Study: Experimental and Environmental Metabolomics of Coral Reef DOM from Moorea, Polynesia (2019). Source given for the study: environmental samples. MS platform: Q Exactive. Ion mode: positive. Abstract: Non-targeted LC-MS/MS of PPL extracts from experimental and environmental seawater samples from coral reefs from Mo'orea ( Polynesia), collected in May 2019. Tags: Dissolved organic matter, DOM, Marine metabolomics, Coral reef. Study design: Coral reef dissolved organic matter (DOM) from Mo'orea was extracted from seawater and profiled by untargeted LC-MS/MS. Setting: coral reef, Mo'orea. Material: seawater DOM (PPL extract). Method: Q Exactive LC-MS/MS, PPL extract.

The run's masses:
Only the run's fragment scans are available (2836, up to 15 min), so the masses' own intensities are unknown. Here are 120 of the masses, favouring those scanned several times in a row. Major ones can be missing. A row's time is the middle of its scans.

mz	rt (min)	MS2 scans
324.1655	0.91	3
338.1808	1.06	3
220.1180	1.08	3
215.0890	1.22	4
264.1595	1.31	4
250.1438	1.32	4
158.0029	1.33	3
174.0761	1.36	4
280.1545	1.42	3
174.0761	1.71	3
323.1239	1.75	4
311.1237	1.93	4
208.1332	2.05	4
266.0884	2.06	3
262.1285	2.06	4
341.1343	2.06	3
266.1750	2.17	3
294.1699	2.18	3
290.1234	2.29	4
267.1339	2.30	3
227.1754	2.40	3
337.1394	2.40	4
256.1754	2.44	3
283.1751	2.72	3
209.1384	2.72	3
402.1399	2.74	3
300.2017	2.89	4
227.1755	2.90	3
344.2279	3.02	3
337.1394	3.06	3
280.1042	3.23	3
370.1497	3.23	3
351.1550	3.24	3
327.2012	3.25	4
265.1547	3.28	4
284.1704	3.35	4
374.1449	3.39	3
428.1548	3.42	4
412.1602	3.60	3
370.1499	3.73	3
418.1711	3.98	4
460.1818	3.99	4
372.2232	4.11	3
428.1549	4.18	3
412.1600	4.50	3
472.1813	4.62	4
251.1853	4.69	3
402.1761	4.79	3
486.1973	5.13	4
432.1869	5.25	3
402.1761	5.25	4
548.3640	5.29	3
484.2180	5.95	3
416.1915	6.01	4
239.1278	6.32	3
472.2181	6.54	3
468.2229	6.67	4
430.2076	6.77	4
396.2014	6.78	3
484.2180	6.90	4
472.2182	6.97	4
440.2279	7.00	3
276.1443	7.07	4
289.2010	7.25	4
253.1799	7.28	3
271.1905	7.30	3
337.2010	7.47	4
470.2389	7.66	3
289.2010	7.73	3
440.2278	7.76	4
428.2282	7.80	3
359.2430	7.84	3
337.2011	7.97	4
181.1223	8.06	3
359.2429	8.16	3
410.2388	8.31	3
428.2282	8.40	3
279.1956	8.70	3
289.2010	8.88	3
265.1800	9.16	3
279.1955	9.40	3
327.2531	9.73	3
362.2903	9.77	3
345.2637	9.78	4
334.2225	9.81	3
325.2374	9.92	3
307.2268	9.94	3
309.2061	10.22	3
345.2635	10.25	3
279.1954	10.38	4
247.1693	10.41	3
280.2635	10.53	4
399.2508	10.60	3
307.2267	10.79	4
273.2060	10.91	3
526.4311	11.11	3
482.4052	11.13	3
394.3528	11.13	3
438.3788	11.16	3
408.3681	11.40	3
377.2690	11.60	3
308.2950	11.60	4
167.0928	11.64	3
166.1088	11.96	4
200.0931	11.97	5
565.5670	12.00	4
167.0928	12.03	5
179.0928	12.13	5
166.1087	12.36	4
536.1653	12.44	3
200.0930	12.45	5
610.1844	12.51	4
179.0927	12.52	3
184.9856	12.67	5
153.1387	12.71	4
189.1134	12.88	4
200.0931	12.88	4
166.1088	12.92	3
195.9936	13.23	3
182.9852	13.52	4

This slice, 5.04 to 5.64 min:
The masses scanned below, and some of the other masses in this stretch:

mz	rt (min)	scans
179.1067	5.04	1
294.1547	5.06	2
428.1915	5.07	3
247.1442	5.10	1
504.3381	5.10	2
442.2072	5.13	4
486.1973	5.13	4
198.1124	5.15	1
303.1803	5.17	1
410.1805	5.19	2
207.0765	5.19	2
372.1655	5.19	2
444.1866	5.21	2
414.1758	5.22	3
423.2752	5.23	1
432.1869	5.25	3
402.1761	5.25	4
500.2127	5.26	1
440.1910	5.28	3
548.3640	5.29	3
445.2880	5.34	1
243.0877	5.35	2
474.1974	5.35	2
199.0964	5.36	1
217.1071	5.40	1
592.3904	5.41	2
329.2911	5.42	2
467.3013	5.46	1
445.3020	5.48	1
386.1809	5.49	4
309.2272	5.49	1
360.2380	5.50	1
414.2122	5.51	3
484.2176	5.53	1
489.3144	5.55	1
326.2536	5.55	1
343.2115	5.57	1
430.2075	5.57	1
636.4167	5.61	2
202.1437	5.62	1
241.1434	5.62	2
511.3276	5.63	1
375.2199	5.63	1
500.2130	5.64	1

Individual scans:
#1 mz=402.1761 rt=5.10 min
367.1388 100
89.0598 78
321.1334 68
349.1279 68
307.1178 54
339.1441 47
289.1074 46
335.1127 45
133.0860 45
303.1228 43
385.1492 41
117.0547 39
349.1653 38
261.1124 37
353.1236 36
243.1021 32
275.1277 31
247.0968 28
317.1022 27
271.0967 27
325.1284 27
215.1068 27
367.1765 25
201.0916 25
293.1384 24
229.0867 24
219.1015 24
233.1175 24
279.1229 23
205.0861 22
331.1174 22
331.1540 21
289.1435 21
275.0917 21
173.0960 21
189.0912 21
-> Ion C18H28NO9+, likely [M+NH4]+ of C18H24O9; structure open. Confidence 0.97.
Peak assignments:
- 89.0598 = C4H9O2+
- 117.0547 = C5H9O3+
- 133.0860 = C6H13O3+
- 173.0960 = C12H13O+
- 189.0912 = C12H13O2+
- 201.0916 = C13H13O2+
- 205.0861 = C12H13O3+
- 215.1068 = C14H15O2+
- 219.1015 = C13H15O3+
- 233.1175 = C14H17O3+
- 243.1021 = C15H15O3+
- 261.1124 = C15H17O4+
- 271.0967 = C16H15O4+
- 275.0917 = C15H15O5+
- 275.1277 = C16H19O4+
- 279.1229 = C15H19O5+
- 289.1074 = C16H17O5+
- 289.1435 = C17H21O4+
- 293.1384 = C16H21O5+
- 303.1228 = C17H19O5+
- 307.1178 = C16H19O6+
- 317.1022 = C17H17O6+
- 321.1334 = C17H21O6+
- 325.1284 = C16H21O7+ (loss of C2H7NO2)
- 331.1174 = C18H19O6+
- 335.1127 = C17H19O7+
- 339.1441 = C17H23O7+ (loss of CH5NO2)
- 349.1279 = C18H21O7+ (loss of 2 H2O + NH3)
- 353.1236 = C17H21O8+
- 367.1388 = C18H23O8+ (loss of H2O + NH3)
- 385.1492 = C18H25O9+ (loss of NH3)

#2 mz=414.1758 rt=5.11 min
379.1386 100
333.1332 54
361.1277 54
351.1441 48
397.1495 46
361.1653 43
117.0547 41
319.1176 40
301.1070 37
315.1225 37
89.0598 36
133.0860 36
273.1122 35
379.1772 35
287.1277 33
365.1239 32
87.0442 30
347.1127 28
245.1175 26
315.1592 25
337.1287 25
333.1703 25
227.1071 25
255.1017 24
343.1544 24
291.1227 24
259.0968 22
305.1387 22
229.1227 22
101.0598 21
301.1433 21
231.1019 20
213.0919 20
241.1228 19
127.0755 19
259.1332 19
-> Ion C19H28NO9+, likely [M+NH4]+ of C19H24O9; structure open. Confidence 0.94.
Peak assignments:
- 87.0442 = C4H7O2+
- 89.0598 = C4H9O2+
- 101.0598 = C5H9O2+
- 117.0547 = C5H9O3+
- 127.0755 = C7H11O2+
- 133.0860 = C6H13O3+
- 213.0919 = C14H13O2+
- 227.1071 = C15H15O2+
- 229.1227 = C15H17O2+
- 231.1019 = C14H15O3+
- 241.1228 = C16H17O2+
- 245.1175 = C15H17O3+
- 255.1017 = C16H15O3+
- 259.1332 = C16H19O3+
- 273.1122 = C16H17O4+
- 287.1277 = C17H19O4+
- 291.1227 = C16H19O5+
- 301.1070 = C17H17O5+
- 301.1433 = C18H21O4+
- 305.1387 = C17H21O5+
- 315.1225 = C18H19O5+
- 319.1176 = C17H19O6+
- 333.1332 = C18H21O6+
- 337.1287 = C17H21O7+ (loss of C2H7NO2)
- 347.1127 = C18H19O7+
- 351.1441 = C18H23O7+ (loss of CH5NO2)
- 361.1277 = C19H21O7+ (loss of 2 H2O + NH3)
- 365.1239 = C18H21O8+
- 379.1386 = C19H23O8+ (loss of H2O + NH3)
- 397.1495 = C19H25O9+ (loss of NH3)

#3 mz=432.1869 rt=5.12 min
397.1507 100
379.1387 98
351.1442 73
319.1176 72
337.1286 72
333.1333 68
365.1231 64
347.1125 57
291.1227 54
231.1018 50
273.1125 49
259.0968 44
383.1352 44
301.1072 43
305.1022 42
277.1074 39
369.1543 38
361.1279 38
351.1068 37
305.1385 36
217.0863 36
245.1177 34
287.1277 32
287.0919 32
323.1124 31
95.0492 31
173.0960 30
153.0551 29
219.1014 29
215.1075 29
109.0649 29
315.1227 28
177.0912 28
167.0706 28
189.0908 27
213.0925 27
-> Ion C19H30NO10+, likely [M+NH4]+ of C19H26O10; structure open. Confidence 0.94.
Peak assignments:
- 95.0492 = C6H7O+
- 109.0649 = C7H9O+
- 153.0551 = C8H9O3+
- 167.0706 = C9H11O3+
- 173.0960 = C12H13O+
- 177.0912 = C11H13O2+
- 189.0908 = C12H13O2+
- 215.1075 = C14H15O2+
- 217.0863 = C13H13O3+
- 219.1014 = C13H15O3+
- 231.1018 = C14H15O3+
- 273.1125 = C16H17O4+
- 287.0919 = C16H15O5+
- 287.1277 = C17H19O4+
- 291.1227 = C16H19O5+
- 301.1072 = C17H17O5+
- 305.1022 = C16H17O6+
- 305.1385 = C17H21O5+
- 315.1227 = C18H19O5+
- 319.1176 = C17H19O6+
- 323.1124 = C16H19O7+
- 333.1333 = C18H21O6+
- 337.1286 = C17H21O7+
- 347.1125 = C18H19O7+
- 351.1068 = C17H19O8+
- 351.1442 = C18H23O7+
- 361.1279 = C19H21O7+
- 365.1231 = C18H21O8+
- 369.1543 = C18H25O8+ (loss of CH5NO2)
- 379.1387 = C19H23O8+ (loss of 2 H2O + NH3)
- 397.1507 = C19H25O9+ (loss of H2O + NH3)

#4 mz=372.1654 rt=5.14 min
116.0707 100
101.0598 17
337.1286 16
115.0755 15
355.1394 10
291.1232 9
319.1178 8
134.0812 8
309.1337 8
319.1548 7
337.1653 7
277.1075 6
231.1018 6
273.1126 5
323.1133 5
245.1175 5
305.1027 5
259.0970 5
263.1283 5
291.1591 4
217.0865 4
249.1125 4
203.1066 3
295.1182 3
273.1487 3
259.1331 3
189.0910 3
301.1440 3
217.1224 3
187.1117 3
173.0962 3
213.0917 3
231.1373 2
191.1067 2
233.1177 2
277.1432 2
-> Ion formula C17H26NO8+; adduct and structure open. Confidence 1.00.
Peak assignments:
- 101.0598 = C5H9O2+
- 115.0755 = C6H11O2+
- 231.1018 = C14H15O3+
- 245.1175 = C15H17O3+
- 259.0970 = C15H15O4+
- 263.1283 = C15H19O4+
- 273.1126 = C16H17O4+
- 277.1075 = C15H17O5+
- 291.1232 = C16H19O5+
- 305.1027 = C16H17O6+
- 309.1337 = C16H21O6+ (loss of CH5NO2)
- 319.1178 = C17H19O6+ (loss of 2 H2O + NH3)
- 323.1133 = C16H19O7+
- 337.1286 = C17H21O7+ (loss of H2O + NH3)
- 355.1394 = C17H23O8+ (loss of NH3)

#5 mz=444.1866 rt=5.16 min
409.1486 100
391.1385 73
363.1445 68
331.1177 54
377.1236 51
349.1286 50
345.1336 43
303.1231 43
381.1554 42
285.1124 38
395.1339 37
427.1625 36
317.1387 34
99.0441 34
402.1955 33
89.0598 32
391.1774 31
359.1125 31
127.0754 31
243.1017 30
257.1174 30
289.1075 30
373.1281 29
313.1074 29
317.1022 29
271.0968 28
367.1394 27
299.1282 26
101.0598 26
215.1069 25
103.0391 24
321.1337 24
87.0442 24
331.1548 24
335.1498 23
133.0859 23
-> Ion C20H30NO10+, likely [M+NH4]+ of C20H26O10; structure open. Confidence 0.97.
Peak assignments:
- 87.0442 = C4H7O2+
- 89.0598 = C4H9O2+
- 99.0441 = C5H7O2+
- 101.0598 = C5H9O2+
- 103.0391 = C4H7O3+
- 127.0754 = C7H11O2+
- 133.0859 = C6H13O3+
- 215.1069 = C14H15O2+
- 243.1017 = C15H15O3+
- 285.1124 = C17H17O4+
- 299.1282 = C18H19O4+
- 303.1231 = C17H19O5+
- 313.1074 = C18H17O5+
- 317.1022 = C17H17O6+
- 317.1387 = C18H21O5+
- 321.1337 = C17H21O6+
- 331.1177 = C18H19O6+
- 331.1548 = C19H23O5+
- 335.1498 = C18H23O6+
- 345.1336 = C19H21O6+
- 349.1286 = C18H21O7+
- 359.1125 = C19H19O7+
- 363.1445 = C19H23O7+
- 367.1394 = C18H23O8+ (loss of C2H7NO2)
- 373.1281 = C20H21O7+
- 377.1236 = C19H21O8+
- 381.1554 = C19H25O8+ (loss of CH5NO2)
- 391.1385 = C20H23O8+ (loss of 2 H2O + NH3)
- 395.1339 = C19H23O9+
- 409.1486 = C20H25O9+ (loss of H2O + NH3)

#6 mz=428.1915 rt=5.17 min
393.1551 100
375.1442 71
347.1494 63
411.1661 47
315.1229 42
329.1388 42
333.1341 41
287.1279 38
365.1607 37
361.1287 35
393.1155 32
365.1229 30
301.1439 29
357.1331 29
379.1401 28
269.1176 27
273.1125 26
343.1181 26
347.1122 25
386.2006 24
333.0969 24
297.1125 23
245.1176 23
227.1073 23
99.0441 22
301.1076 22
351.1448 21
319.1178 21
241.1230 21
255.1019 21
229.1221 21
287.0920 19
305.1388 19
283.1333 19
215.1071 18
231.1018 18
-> Ion C20H30NO9+, likely [M+NH4]+ of C20H26O9; structure open. Confidence 0.97.
Peak assignments:
- 99.0441 = C5H7O2+
- 215.1071 = C14H15O2+
- 227.1073 = C15H15O2+
- 229.1221 = C15H17O2+
- 231.1018 = C14H15O3+
- 245.1176 = C15H17O3+
- 269.1176 = C17H17O3+
- 283.1333 = C18H19O3+
- 287.1279 = C17H19O4+
- 297.1125 = C18H17O4+
- 301.1076 = C17H17O5+
- 301.1439 = C18H21O4+
- 305.1388 = C17H21O5+
- 315.1229 = C18H19O5+
- 319.1178 = C17H19O6+
- 329.1388 = C19H21O5+
- 333.0969 = C17H17O7+
- 333.1341 = C18H21O6+
- 343.1181 = C19H19O6+
- 347.1122 = C18H19O7+
- 347.1494 = C19H23O6+
- 351.1448 = C18H23O7+ (loss of C2H7NO2)
- 357.1331 = C20H21O6+
- 361.1287 = C19H21O7+
- 365.1229 = C18H21O8+
- 365.1607 = C19H25O7+ (loss of CH5NO2)
- 375.1442 = C20H23O7+ (loss of 2 H2O + NH3)
- 379.1401 = C19H23O8+
- 393.1551 = C20H25O8+ (loss of H2O + NH3)
- 411.1661 = C20H27O9+ (loss of NH3)

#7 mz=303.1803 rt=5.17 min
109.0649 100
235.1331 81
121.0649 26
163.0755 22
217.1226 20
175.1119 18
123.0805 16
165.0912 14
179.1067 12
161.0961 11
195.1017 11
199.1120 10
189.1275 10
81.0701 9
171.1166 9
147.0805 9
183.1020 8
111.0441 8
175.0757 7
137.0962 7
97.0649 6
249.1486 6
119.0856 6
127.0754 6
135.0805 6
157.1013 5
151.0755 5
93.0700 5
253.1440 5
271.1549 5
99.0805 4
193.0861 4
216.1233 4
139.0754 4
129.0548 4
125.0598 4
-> Ion C15H27O6+, likely [M+H]+ of C15H26O6; structure open. Confidence 0.85.
Peak assignments:
- 81.0701 = C6H9+
- 93.0700 = C7H9+
- 97.0649 = C6H9O+
- 99.0805 = C6H11O+
- 109.0649 = C7H9O+
- 111.0441 = C6H7O2+
- 119.0856 = C9H11+
- 121.0649 = C8H9O+
- 123.0805 = C8H11O+
- 125.0598 = C7H9O2+
- 127.0754 = C7H11O2+
- 129.0548 = C6H9O3+
- 135.0805 = C9H11O+
- 137.0962 = C9H13O+
- 139.0754 = C8H11O2+
- 147.0805 = C10H11O+
- 151.0755 = C9H11O2+
- 157.1013 = C12H13+
- 161.0961 = C11H13O+
- 163.0755 = C10H11O2+
- 165.0912 = C10H13O2+
- 171.1166 = C13H15+
- 175.1119 = C12H15O+
- 183.1020 = C10H15O3+
- 189.1275 = C13H17O+
- 199.1120 = C14H15O+
- 217.1226 = C14H17O2+
- 235.1331 = C14H19O3+
- 249.1486 = C15H21O3+ (loss of 3 H2O)
- 253.1440 = C14H21O4+
- 271.1549 = C14H23O5+ (loss of CH4O)

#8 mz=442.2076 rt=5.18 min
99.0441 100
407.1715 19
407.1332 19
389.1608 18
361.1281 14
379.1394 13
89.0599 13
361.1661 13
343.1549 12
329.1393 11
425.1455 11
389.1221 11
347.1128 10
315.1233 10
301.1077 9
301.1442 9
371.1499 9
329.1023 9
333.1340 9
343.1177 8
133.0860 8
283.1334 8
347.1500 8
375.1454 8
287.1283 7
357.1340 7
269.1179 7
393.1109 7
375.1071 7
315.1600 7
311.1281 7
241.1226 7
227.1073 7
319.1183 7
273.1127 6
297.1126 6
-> Ion C21H32NO9+, likely [M+NH4]+ of C21H28O9; structure open. Confidence 0.98.
Peak assignments:
- 89.0599 = C4H9O2+
- 99.0441 = C5H7O2+
- 133.0860 = C6H13O3+
- 227.1073 = C15H15O2+
- 241.1226 = C16H17O2+
- 283.1334 = C18H19O3+
- 297.1126 = C18H17O4+
- 301.1442 = C18H21O4+
- 311.1281 = C19H19O4+
- 315.1233 = C18H19O5+
- 315.1600 = C19H23O4+
- 329.1023 = C18H17O6+
- 329.1393 = C19H21O5+
- 333.1340 = C18H21O6+
- 343.1177 = C19H19O6+
- 343.1549 = C20H23O5+
- 347.1128 = C18H19O7+
- 347.1500 = C19H23O6+
- 357.1340 = C20H21O6+
- 361.1281 = C19H21O7+
- 371.1499 = C21H23O6+
- 379.1394 = C19H23O8+
- 389.1608 = C21H25O7+ (loss of 2 H2O + NH3)
- 407.1715 = C21H27O8+ (loss of H2O + NH3)

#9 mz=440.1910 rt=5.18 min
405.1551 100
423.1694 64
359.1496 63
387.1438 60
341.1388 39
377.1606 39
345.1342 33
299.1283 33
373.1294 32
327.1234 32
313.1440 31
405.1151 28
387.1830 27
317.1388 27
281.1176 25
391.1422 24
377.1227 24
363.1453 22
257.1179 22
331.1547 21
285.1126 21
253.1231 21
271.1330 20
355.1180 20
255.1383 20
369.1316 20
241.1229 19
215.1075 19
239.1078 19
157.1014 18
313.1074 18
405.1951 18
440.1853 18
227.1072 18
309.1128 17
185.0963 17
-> Ion C21H30NO9+, likely [M+NH4]+ of C21H26O9; structure open. Confidence 0.94.
Peak assignments:
- 157.1014 = C12H13+
- 185.0963 = C13H13O+
- 215.1075 = C14H15O2+
- 227.1072 = C15H15O2+
- 241.1229 = C16H17O2+
- 255.1383 = C17H19O2+
- 257.1179 = C16H17O3+
- 271.1330 = C17H19O3+
- 281.1176 = C18H17O3+
- 299.1283 = C18H19O4+
- 309.1128 = C19H17O4+
- 313.1074 = C18H17O5+
- 313.1440 = C19H21O4+
- 317.1388 = C18H21O5+
- 327.1234 = C19H19O5+
- 331.1547 = C19H23O5+
- 341.1388 = C20H21O5+
- 345.1342 = C19H21O6+
- 355.1180 = C20H19O6+
- 359.1496 = C20H23O6+
- 373.1294 = C20H21O7+
- 377.1227 = C19H21O8+
- 377.1606 = C20H25O7+ (loss of CH5NO2)
- 387.1438 = C21H23O7+ (loss of 2 H2O + NH3)
- 405.1551 = C21H25O8+ (loss of H2O + NH3)

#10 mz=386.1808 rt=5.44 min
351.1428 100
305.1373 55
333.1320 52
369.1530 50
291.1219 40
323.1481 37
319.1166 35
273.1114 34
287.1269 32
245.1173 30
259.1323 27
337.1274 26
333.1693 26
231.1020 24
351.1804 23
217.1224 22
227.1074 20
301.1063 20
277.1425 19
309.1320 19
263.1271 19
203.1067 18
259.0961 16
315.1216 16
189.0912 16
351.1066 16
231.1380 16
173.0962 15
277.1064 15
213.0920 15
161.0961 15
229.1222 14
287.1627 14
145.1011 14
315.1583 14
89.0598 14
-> Ion C18H28NO8+, likely [M+NH4]+ of C18H24O8; structure open.

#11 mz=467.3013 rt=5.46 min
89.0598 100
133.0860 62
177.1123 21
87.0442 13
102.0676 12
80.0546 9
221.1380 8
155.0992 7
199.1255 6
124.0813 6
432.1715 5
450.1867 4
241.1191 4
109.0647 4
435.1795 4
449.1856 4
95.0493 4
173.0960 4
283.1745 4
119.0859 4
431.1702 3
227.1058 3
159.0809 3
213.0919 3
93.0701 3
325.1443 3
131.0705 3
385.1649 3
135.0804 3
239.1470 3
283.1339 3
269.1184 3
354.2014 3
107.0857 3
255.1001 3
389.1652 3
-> By mass alone: 133.0860 C6H13O3+, 89.0598 C4H9O2+, 87.0442 C4H7O2+. Often a marker: 133.0860 (polyethylene glycol unit), 89.0598 (polyethylene glycol unit); isomers are possible. Formula candidates: C26H43O7+ 0.12.

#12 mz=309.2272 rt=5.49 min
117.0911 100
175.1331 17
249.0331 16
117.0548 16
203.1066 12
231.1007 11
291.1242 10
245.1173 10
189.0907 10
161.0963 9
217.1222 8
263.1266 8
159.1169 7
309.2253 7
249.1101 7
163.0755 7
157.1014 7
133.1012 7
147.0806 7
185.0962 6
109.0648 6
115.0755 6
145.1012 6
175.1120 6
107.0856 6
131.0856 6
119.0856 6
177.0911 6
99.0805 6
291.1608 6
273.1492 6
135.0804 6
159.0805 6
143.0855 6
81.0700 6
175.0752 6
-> [M+H]+ of C15H32O6; a weak lead is PPG (5), CC(O)COC(C)COC(C)COC(C)COC(C)CO or something close to it. Confidence 0.56.
Peak assignments:
- 81.0700 = C6H9+
- 99.0805 = C6H11O+
- 107.0856 = C8H11+
- 109.0648 = C7H9O+
- 115.0755 = C6H11O2+
- 117.0548 = C5H9O3+
- 117.0911 = C6H13O2+
- 119.0856 = C9H11+
- 131.0856 = C10H11+
- 133.1012 = C10H13+
- 135.0804 = C9H11O+
- 143.0855 = C11H11+
- 145.1012 = C11H13+
- 147.0806 = C10H11O+
- 157.1014 = C12H13+
- 159.1169 = C12H15+
- 161.0963 = C11H13O+
- 175.1331 = C9H19O3+
- 309.2253 = C15H33O6+ precursor

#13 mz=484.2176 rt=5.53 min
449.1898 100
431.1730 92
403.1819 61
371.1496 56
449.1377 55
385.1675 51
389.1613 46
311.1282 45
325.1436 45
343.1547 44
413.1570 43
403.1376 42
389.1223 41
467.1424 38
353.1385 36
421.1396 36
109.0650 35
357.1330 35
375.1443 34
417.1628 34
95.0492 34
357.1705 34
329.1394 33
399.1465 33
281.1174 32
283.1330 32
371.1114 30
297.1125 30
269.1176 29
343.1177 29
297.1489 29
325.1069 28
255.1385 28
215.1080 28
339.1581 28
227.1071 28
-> Ion formula C23H34NO10+; adduct and structure open.

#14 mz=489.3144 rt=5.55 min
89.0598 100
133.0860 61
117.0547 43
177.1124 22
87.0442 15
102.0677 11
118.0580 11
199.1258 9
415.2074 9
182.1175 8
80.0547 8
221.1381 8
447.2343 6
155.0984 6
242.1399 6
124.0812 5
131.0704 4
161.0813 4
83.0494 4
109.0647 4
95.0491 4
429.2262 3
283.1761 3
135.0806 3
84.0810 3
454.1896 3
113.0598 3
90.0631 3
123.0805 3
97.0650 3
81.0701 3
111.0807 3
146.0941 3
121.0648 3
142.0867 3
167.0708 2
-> By mass alone: 133.0860 C6H13O3+, 117.0547 C5H9O3+, 89.0598 C4H9O2+, 87.0442 C4H7O2+. Often a marker: 133.0860 (polyethylene glycol unit), 89.0598 (polyethylene glycol unit); isomers are possible.

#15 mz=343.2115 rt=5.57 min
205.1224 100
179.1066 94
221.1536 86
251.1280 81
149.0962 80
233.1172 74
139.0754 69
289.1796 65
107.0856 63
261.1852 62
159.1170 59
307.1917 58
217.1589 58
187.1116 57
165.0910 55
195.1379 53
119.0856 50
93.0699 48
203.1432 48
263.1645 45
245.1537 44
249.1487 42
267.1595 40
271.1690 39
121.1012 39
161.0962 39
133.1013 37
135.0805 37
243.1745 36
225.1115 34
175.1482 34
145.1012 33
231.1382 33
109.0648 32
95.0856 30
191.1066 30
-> Ion C18H31O6+, likely [M+H]+ of C18H30O6; structure open. Confidence 0.91.
Peak assignments:
- 93.0699 = C7H9+
- 95.0856 = C7H11+
- 107.0856 = C8H11+
- 109.0648 = C7H9O+
- 119.0856 = C9H11+
- 121.1012 = C9H13+
- 133.1013 = C10H13+
- 135.0805 = C9H11O+
- 139.0754 = C8H11O2+
- 145.1012 = C11H13+
- 149.0962 = C10H13O+
- 159.1170 = C12H15+
- 161.0962 = C11H13O+
- 165.0910 = C10H13O2+
- 175.1482 = C13H19+
- 179.1066 = C11H15O2+
- 187.1116 = C13H15O+
- 195.1379 = C12H19O2+
- 217.1589 = C15H21O+
- 221.1536 = C14H21O2+
- 225.1115 = C12H17O4+
- 231.1382 = C15H19O2+
- 243.1745 = C17H23O+
- 245.1537 = C16H21O2+
- 249.1487 = C15H21O3+
- 261.1852 = C17H25O2+
- 263.1645 = C16H23O3+
- 267.1595 = C15H23O4+ (loss of C3H8O2)
- 271.1690 = C18H23O2+
- 289.1796 = C18H25O3+ (loss of 3 H2O)

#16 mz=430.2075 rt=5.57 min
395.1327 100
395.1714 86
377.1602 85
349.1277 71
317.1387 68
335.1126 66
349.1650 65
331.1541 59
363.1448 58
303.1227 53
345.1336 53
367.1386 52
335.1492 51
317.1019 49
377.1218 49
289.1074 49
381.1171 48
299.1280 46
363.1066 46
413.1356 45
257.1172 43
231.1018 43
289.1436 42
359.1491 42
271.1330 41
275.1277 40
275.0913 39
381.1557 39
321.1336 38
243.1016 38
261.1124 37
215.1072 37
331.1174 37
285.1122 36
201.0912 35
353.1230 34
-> Ion C20H32NO9+, likely [M+NH4]+ of C20H28O9; structure open. Confidence 0.97.
Peak assignments:
- 201.0912 = C13H13O2+
- 215.1072 = C14H15O2+
- 231.1018 = C14H15O3+
- 271.1330 = C17H19O3+
- 285.1122 = C17H17O4+
- 289.1436 = C17H21O4+
- 299.1280 = C18H19O4+
- 303.1227 = C17H19O5+
- 317.1019 = C17H17O6+
- 317.1387 = C18H21O5+
- 321.1336 = C17H21O6+
- 331.1174 = C18H19O6+
- 331.1541 = C19H23O5+
- 335.1126 = C17H19O7+
- 335.1492 = C18H23O6+
- 345.1336 = C19H21O6+
- 349.1277 = C18H21O7+
- 349.1650 = C19H25O6+
- 353.1230 = C17H21O8+
- 359.1491 = C20H23O6+
- 363.1448 = C19H23O7+
- 367.1386 = C18H23O8+
- 377.1602 = C20H25O7+ (loss of 2 H2O + NH3)
- 381.1557 = C19H25O8+
- 395.1714 = C20H27O8+ (loss of H2O + NH3)

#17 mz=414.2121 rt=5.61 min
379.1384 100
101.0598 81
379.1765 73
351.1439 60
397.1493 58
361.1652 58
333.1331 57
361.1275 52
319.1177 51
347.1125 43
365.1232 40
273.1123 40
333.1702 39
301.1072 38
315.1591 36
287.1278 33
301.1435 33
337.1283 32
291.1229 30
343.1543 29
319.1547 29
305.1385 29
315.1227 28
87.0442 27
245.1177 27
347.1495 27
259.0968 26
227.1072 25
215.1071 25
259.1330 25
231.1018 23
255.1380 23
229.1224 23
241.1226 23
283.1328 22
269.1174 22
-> Ion C20H32NO8+, likely [M+NH4]+ of C20H28O8; structure open. Confidence 0.96.
Peak assignments:
- 87.0442 = C4H7O2+
- 101.0598 = C5H9O2+
- 215.1071 = C14H15O2+
- 227.1072 = C15H15O2+
- 255.1380 = C17H19O2+
- 269.1174 = C17H17O3+
- 283.1328 = C18H19O3+
- 287.1278 = C17H19O4+
- 301.1072 = C17H17O5+
- 301.1435 = C18H21O4+
- 305.1385 = C17H21O5+
- 315.1227 = C18H19O5+
- 315.1591 = C19H23O4+
- 319.1177 = C17H19O6+
- 319.1547 = C18H23O5+
- 333.1331 = C18H21O6+
- 333.1702 = C19H25O5+
- 337.1283 = C17H21O7+
- 343.1543 = C20H23O5+
- 347.1495 = C19H23O6+
- 351.1439 = C18H23O7+
- 361.1652 = C20H25O6+ (loss of 2 H2O + NH3)
- 379.1765 = C20H27O7+ (loss of H2O + NH3)

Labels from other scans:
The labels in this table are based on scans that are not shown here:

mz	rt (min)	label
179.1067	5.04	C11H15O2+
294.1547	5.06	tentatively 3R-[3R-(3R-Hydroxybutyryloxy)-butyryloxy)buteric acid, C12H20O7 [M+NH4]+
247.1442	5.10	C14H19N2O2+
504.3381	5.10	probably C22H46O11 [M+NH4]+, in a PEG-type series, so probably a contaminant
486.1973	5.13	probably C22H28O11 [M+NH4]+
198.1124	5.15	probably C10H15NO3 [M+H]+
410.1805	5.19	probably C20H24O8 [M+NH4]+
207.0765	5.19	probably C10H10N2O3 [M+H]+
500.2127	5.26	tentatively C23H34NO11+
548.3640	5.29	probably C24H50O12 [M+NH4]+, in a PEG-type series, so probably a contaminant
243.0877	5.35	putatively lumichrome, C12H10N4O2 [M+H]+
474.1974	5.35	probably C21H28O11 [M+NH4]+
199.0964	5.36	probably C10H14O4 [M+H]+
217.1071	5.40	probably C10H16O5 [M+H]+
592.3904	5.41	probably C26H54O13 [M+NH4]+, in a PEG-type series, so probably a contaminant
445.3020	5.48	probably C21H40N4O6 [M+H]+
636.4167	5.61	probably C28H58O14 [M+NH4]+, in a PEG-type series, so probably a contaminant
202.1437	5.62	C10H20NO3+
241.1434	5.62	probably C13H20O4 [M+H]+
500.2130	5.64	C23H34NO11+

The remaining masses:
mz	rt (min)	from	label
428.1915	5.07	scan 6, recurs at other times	probably C20H26O9 [M+NH4]+ (perhaps background, or a peak's tail)
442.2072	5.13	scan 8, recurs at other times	probably C21H28O9 [M+NH4]+ (perhaps background, or a peak's tail)
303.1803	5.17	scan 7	probably C15H26O6 [M+H]+
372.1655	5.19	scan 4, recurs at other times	C17H26NO8+ (perhaps background, or a peak's tail)
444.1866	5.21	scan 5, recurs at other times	probably C20H26O10 [M+NH4]+ (perhaps background, or a peak's tail)
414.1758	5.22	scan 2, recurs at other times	probably C19H24O9 [M+NH4]+ (perhaps background, or a peak's tail)
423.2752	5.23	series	likely a PEG-type polymer or detergent, one of a series with steps of C2H4O
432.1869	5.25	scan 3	probably C19H26O10 [M+NH4]+
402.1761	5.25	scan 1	probably C18H24O9 [M+NH4]+
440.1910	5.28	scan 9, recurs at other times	probably C21H26O9 [M+NH4]+ (perhaps background, or a peak's tail)
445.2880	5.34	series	likely a PEG-type polymer or detergent, one of a series with steps of C2H4O
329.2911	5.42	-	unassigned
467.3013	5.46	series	likely a PEG-type polymer or detergent, one of a series with steps of C2H4O
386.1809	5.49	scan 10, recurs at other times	probably C18H24O8 [M+NH4]+ (perhaps background, or a peak's tail)
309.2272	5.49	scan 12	tentatively PPG (5) or an isomer, C15H32O6 [M+H]+, usually a lab contaminant
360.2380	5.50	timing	probably [M+NH4]+ of the molecule that gives 343.2115 (C18H30O6)
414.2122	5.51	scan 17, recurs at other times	probably C20H28O8 [M+NH4]+ (perhaps background, or a peak's tail)
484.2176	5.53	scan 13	probably C23H34NO10+
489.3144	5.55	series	likely a PEG-type polymer or detergent, one of a series with steps of C2H4O
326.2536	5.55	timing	probably [M+NH4]+ of the molecule that gives 309.2272 (tentatively PPG (5) or an isomer), usually a lab contaminant
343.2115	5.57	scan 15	probably C18H30O6 [M+H]+
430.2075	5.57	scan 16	probably C20H28O9 [M+NH4]+
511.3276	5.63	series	likely a PEG-type polymer or detergent, one of a series with steps of C2H4O
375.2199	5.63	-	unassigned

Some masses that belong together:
- At 5.49 min, 2 masses probably come from one molecule, tentatively PPG (5) or an isomer (C15H32O6), usually a lab contaminant: 309.2272 [M+H]+ and 326.2536 [M+NH4]+.
- At 5.57 min, 2 masses probably come from one molecule, C18H30O6: 343.2115 [M+H]+ and 360.2380 [M+NH4]+.